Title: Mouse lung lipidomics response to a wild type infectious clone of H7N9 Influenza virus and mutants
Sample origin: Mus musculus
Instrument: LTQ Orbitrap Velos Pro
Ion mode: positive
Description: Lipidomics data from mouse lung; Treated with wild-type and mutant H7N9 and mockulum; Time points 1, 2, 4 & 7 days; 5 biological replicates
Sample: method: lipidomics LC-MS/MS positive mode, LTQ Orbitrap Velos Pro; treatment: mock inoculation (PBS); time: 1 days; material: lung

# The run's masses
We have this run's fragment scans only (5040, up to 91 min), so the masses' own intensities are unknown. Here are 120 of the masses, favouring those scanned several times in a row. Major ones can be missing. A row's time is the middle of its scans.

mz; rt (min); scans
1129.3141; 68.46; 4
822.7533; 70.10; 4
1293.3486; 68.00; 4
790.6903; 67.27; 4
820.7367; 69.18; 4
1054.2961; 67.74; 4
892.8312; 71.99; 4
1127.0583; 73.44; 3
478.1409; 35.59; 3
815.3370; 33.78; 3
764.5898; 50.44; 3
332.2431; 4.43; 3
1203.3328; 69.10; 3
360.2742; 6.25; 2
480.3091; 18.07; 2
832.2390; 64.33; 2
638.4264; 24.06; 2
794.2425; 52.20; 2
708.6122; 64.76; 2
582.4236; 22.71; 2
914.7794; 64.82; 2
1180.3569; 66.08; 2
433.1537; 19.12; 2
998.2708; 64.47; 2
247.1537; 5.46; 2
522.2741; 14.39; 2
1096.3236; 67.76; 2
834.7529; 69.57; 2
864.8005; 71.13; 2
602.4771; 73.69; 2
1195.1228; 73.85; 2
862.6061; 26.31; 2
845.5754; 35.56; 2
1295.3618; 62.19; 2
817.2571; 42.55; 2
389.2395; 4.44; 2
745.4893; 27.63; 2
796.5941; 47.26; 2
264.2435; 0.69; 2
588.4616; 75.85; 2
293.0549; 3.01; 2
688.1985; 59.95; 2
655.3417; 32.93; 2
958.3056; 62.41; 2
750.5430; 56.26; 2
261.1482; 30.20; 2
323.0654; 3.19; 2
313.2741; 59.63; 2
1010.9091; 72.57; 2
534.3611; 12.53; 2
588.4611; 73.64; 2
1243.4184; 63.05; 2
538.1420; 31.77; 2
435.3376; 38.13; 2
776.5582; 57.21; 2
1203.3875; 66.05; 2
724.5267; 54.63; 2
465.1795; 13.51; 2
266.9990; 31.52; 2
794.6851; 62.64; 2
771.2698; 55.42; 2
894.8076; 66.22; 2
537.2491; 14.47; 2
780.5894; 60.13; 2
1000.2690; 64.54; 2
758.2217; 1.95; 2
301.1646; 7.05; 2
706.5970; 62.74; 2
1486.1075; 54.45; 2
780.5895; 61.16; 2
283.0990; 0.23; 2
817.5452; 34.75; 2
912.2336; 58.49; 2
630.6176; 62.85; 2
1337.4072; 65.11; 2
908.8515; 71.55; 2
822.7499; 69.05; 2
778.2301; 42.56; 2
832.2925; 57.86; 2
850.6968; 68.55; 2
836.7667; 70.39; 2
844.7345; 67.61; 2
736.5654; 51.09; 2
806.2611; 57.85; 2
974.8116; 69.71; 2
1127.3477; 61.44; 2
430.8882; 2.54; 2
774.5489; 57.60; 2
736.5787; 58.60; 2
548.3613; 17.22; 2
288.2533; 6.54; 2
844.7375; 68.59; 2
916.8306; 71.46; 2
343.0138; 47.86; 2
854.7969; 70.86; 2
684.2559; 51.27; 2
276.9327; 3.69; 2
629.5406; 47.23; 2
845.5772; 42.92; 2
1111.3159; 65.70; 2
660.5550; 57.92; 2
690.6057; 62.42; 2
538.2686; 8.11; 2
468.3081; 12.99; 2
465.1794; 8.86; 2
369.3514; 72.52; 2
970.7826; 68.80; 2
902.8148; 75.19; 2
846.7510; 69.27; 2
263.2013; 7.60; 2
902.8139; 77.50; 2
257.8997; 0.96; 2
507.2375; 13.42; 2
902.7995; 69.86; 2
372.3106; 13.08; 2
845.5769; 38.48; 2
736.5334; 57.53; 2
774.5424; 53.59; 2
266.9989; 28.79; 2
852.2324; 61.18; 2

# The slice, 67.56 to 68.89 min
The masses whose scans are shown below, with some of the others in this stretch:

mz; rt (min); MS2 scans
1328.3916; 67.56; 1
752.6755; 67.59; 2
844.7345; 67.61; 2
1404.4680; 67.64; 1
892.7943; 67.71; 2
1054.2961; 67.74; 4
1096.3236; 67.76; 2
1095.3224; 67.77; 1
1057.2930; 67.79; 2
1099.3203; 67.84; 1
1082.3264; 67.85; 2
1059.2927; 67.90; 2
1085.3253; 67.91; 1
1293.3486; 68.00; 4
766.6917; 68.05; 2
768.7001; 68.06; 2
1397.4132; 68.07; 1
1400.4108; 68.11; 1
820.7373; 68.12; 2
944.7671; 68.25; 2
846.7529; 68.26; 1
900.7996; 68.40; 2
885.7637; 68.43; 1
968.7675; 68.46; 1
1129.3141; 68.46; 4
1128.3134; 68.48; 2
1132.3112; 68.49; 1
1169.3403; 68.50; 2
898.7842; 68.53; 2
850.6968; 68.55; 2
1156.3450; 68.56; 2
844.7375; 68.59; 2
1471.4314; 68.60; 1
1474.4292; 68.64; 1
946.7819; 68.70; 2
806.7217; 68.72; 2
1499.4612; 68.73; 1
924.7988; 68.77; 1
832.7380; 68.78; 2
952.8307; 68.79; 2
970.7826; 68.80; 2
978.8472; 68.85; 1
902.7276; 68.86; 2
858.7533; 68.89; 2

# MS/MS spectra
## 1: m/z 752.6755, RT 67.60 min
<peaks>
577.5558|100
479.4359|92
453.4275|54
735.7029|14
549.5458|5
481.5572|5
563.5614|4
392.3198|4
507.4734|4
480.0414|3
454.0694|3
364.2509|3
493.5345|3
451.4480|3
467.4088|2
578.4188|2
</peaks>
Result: Tentative composition C46H90NO6+.

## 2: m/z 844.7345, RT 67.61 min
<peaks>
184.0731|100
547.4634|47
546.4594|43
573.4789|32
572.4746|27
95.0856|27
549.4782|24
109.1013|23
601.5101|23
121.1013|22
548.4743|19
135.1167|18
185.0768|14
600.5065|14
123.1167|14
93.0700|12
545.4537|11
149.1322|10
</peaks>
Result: Fragments with one fitting formula: 149.1322 C11H17+, 135.1167 C10H15+, 123.1167 C9H15+, 121.1013 C9H13+, 109.1013 C8H13+, 95.0856 C7H11+, 93.0700 C7H9+. No confident formula. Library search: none.

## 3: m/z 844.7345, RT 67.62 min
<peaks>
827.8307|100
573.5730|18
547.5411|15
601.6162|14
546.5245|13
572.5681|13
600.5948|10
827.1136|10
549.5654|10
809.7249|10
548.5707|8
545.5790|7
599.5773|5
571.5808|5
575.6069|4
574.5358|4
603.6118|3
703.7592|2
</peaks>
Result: Tentative composition C53H98NO6+. A better scan would help confirm this. Much of the strong signal is not assigned to this ion.

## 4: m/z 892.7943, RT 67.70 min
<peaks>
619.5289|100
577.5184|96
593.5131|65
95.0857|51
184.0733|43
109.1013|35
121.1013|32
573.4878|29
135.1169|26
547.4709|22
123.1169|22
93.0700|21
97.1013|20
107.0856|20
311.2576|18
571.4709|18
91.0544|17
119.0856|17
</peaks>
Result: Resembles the [M+NH4]+ spectrum of TG 52:3 (m/z 874.7858); the precursor differs by +H2O. Ion formula C55H106NO7+. The formula is firmer than the structure.
Peaks: m/z 91.0544 C7H7+; m/z 93.0700 C7H9+; m/z 95.0857 C7H11+; m/z 97.1013 C7H13+; m/z 107.0856 C8H11+; m/z 109.1013 C8H13+; m/z 119.0856 C9H11+; m/z 121.1013 C9H13+; m/z 123.1169 C9H15+; m/z 135.1169 C10H15+; m/z 577.5184 C37H69O4+; m/z 593.5131 C37H69O5+; m/z 619.5289 C39H71O5+

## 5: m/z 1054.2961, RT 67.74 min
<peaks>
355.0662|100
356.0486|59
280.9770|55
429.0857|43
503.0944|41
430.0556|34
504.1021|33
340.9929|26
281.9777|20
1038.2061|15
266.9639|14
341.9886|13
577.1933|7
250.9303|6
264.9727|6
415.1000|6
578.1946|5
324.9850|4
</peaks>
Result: Likely siloxane background ion. A better scan would help confirm this. (p = 0.93)

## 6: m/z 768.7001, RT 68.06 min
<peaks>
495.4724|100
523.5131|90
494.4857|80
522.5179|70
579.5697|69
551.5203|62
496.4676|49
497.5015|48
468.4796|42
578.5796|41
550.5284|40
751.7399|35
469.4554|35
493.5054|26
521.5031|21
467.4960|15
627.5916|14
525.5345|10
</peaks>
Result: Tentative composition C47H92NO6+. What was isolated is the M+2 isotope of that ion.

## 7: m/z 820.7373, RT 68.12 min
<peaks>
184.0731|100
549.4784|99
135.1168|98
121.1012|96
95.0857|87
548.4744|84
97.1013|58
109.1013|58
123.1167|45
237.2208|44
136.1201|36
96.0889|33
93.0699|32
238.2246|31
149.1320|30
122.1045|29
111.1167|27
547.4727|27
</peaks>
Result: Fragments with one fitting formula: 149.1320 C11H17+, 135.1168 C10H15+, 123.1167 C9H15+, 121.1012 C9H13+, 111.1167 C8H15+, 109.1013 C8H13+, 97.1013 C7H13+, 95.0857 C7H11+, 93.0699 C7H9+. No confident formula. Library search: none.

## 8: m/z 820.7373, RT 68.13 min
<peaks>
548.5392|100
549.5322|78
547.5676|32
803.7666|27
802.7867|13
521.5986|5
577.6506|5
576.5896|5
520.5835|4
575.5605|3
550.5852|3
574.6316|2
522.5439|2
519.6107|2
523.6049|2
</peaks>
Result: Tentative composition C51H98NO6+. (p = 0.73).
Peaks: m/z 520.5835 C36H74N+; m/z 548.5392 C36H70NO2+

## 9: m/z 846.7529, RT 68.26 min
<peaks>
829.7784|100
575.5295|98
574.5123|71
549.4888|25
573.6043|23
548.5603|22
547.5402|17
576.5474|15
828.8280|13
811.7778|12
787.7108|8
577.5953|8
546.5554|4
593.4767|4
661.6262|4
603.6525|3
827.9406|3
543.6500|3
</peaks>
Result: Tentative composition C53H100NO6+.

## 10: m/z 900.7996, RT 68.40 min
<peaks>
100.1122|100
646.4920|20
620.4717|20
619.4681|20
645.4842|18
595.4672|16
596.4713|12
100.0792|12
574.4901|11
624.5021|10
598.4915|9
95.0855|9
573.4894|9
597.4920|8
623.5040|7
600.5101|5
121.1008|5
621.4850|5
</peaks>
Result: Tentative composition C57H106NO6+.

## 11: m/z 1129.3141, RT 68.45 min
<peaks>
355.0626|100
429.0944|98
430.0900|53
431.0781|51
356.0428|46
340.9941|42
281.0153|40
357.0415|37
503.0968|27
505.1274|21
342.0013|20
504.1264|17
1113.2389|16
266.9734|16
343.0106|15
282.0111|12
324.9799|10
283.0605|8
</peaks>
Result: Likely siloxane background ion. A better scan would help confirm this. (p = 0.93)

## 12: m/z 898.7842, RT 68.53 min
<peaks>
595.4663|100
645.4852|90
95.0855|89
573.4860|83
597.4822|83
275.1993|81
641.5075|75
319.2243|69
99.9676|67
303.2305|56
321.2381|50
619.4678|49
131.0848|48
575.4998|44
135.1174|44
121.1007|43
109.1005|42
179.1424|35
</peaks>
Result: Composition C57H104NO6+; not identified further.

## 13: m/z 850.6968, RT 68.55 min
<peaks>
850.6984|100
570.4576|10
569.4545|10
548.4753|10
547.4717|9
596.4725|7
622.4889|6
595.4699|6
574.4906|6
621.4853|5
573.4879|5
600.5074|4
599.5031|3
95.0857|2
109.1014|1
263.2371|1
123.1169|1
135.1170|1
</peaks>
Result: Fragments with one fitting formula: 135.1170 C10H15+, 123.1169 C9H15+, 109.1014 C8H13+, 95.0857 C7H11+. No confident formula. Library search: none.

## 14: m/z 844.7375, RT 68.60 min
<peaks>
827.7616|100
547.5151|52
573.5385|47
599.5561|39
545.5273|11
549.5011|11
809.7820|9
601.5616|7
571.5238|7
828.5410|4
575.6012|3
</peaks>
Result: Composition C53H98NO6+; not identified further. A better scan would help confirm this. Much of the strong signal is not assigned to this ion.

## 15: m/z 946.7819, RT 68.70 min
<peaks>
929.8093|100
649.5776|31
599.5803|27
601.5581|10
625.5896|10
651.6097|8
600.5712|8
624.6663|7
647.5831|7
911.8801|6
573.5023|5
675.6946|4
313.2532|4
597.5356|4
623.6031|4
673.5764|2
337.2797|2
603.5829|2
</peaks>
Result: Tentative composition C59H105NNaO6+. This ion alone may not settle the call. Much of the strong signal is not assigned to this ion.

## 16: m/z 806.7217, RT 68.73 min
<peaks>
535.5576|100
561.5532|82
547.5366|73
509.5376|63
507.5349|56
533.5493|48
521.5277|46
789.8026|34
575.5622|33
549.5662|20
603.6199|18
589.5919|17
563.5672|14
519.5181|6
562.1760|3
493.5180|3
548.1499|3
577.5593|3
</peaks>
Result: Tentative composition C50H96NO6+.

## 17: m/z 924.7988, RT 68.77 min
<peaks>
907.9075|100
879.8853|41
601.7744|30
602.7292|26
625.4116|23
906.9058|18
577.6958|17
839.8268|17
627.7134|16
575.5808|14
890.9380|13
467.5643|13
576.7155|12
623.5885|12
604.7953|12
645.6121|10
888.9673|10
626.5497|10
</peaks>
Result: Tentative composition C59H106NO6+.

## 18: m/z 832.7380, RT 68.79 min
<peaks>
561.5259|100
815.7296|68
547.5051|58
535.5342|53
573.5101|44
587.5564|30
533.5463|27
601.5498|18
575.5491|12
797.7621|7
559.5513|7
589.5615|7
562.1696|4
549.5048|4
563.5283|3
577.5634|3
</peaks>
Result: Tentative composition C52H98NO6+. A better scan would help confirm this.

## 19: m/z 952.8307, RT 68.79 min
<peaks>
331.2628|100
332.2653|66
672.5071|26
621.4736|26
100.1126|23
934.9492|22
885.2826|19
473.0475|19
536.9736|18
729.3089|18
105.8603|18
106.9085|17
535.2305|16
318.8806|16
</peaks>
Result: Tentative composition C61H110NO6+.

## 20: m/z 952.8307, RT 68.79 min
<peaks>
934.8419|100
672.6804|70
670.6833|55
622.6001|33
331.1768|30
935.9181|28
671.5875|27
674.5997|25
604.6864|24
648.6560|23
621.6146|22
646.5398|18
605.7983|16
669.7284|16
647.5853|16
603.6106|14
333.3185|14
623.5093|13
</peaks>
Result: Tentative composition C61H110NO6+. (p = 0.89).
Peaks: m/z 331.1768 C19H25NO4+•; m/z 646.5398 C40H72NO5+; m/z 647.5853 C41H77NO4+•; m/z 648.6560 C47H84+•; m/z 669.7284 C48H93+; m/z 670.6833 C46H88NO+; m/z 671.5875 C43H77NO4+•; m/z 674.5997 C47H78O2+•

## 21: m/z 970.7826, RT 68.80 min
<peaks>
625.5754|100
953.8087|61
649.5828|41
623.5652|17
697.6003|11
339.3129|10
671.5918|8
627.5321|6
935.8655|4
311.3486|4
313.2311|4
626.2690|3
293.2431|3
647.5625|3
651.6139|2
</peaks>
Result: Tentative composition C63H104NO6+.
Peaks: m/z 623.5652 C42H73NO2+•; m/z 625.5754 C39H77O5+; m/z 627.5321 C41H71O4+; m/z 697.6003 C45H79NO4+•

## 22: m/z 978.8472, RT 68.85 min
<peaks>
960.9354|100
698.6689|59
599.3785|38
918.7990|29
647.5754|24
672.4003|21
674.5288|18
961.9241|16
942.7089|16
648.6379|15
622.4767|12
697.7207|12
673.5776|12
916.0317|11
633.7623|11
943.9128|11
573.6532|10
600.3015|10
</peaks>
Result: Tentative composition C63H112NO6+.

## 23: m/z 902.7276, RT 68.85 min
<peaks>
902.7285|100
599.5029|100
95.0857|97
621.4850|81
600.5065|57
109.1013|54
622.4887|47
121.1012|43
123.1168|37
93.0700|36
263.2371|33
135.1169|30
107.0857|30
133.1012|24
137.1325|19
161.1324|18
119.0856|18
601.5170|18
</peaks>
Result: Fragments with one fitting formula: 161.1324 C12H17+, 137.1325 C10H17+, 135.1169 C10H15+, 133.1012 C10H13+, 123.1168 C9H15+, 121.1012 C9H13+, 119.0856 C9H11+, 109.1013 C8H13+, 107.0857 C8H11+, 95.0857 C7H11+, 93.0700 C7H9+. No confident formula. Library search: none.

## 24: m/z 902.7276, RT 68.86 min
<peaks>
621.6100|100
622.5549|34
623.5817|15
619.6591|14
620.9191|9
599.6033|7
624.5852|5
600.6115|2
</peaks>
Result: Tentative composition C57H98NaO6+. What was isolated is the M+1 isotope of that ion.

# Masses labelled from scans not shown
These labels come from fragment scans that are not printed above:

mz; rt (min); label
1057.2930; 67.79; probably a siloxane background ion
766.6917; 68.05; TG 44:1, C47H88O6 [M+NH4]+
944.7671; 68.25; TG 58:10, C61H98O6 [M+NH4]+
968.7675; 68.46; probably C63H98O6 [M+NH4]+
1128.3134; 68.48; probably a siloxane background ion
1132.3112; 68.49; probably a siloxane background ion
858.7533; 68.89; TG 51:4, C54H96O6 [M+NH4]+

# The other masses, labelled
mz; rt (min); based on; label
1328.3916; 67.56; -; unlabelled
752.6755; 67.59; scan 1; tentatively C46H90NO6+
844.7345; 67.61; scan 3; tentatively C53H98NO6+ (the spectrum may be mixed)
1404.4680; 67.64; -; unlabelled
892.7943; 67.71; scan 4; C55H106NO7+
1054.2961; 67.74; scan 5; probably a siloxane background ion
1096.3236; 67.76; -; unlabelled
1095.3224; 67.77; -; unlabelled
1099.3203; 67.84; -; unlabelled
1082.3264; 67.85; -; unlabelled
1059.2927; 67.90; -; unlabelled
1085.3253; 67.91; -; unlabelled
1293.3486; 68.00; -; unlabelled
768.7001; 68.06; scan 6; perhaps an isotope peak of C47H92NO6+
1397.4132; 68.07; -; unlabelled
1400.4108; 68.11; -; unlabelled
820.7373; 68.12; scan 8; tentatively C51H98NO6+
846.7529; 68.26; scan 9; tentatively C53H100NO6+
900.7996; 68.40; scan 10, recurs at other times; tentatively C57H106NO6+ (perhaps background, or a peak's tail)
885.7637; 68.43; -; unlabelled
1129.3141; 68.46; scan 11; probably a siloxane background ion
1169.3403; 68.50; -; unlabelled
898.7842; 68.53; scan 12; probably C57H104NO6+
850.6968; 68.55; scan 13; unlabelled
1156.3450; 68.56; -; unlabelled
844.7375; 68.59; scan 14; probably C53H98NO6+ (the spectrum may be mixed)
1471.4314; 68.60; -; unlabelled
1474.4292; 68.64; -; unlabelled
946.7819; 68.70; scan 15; tentatively C59H105NNaO6+ (the spectrum may be mixed)
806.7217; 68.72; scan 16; tentatively C50H96NO6+
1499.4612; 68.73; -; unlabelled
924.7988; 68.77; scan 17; tentatively C59H106NO6+
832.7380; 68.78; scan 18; tentatively C52H98NO6+
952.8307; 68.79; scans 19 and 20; tentatively C61H110NO6+
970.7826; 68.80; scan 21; tentatively C63H104NO6+
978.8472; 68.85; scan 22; tentatively C63H112NO6+
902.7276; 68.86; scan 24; perhaps an isotope peak of C57H98NaO6+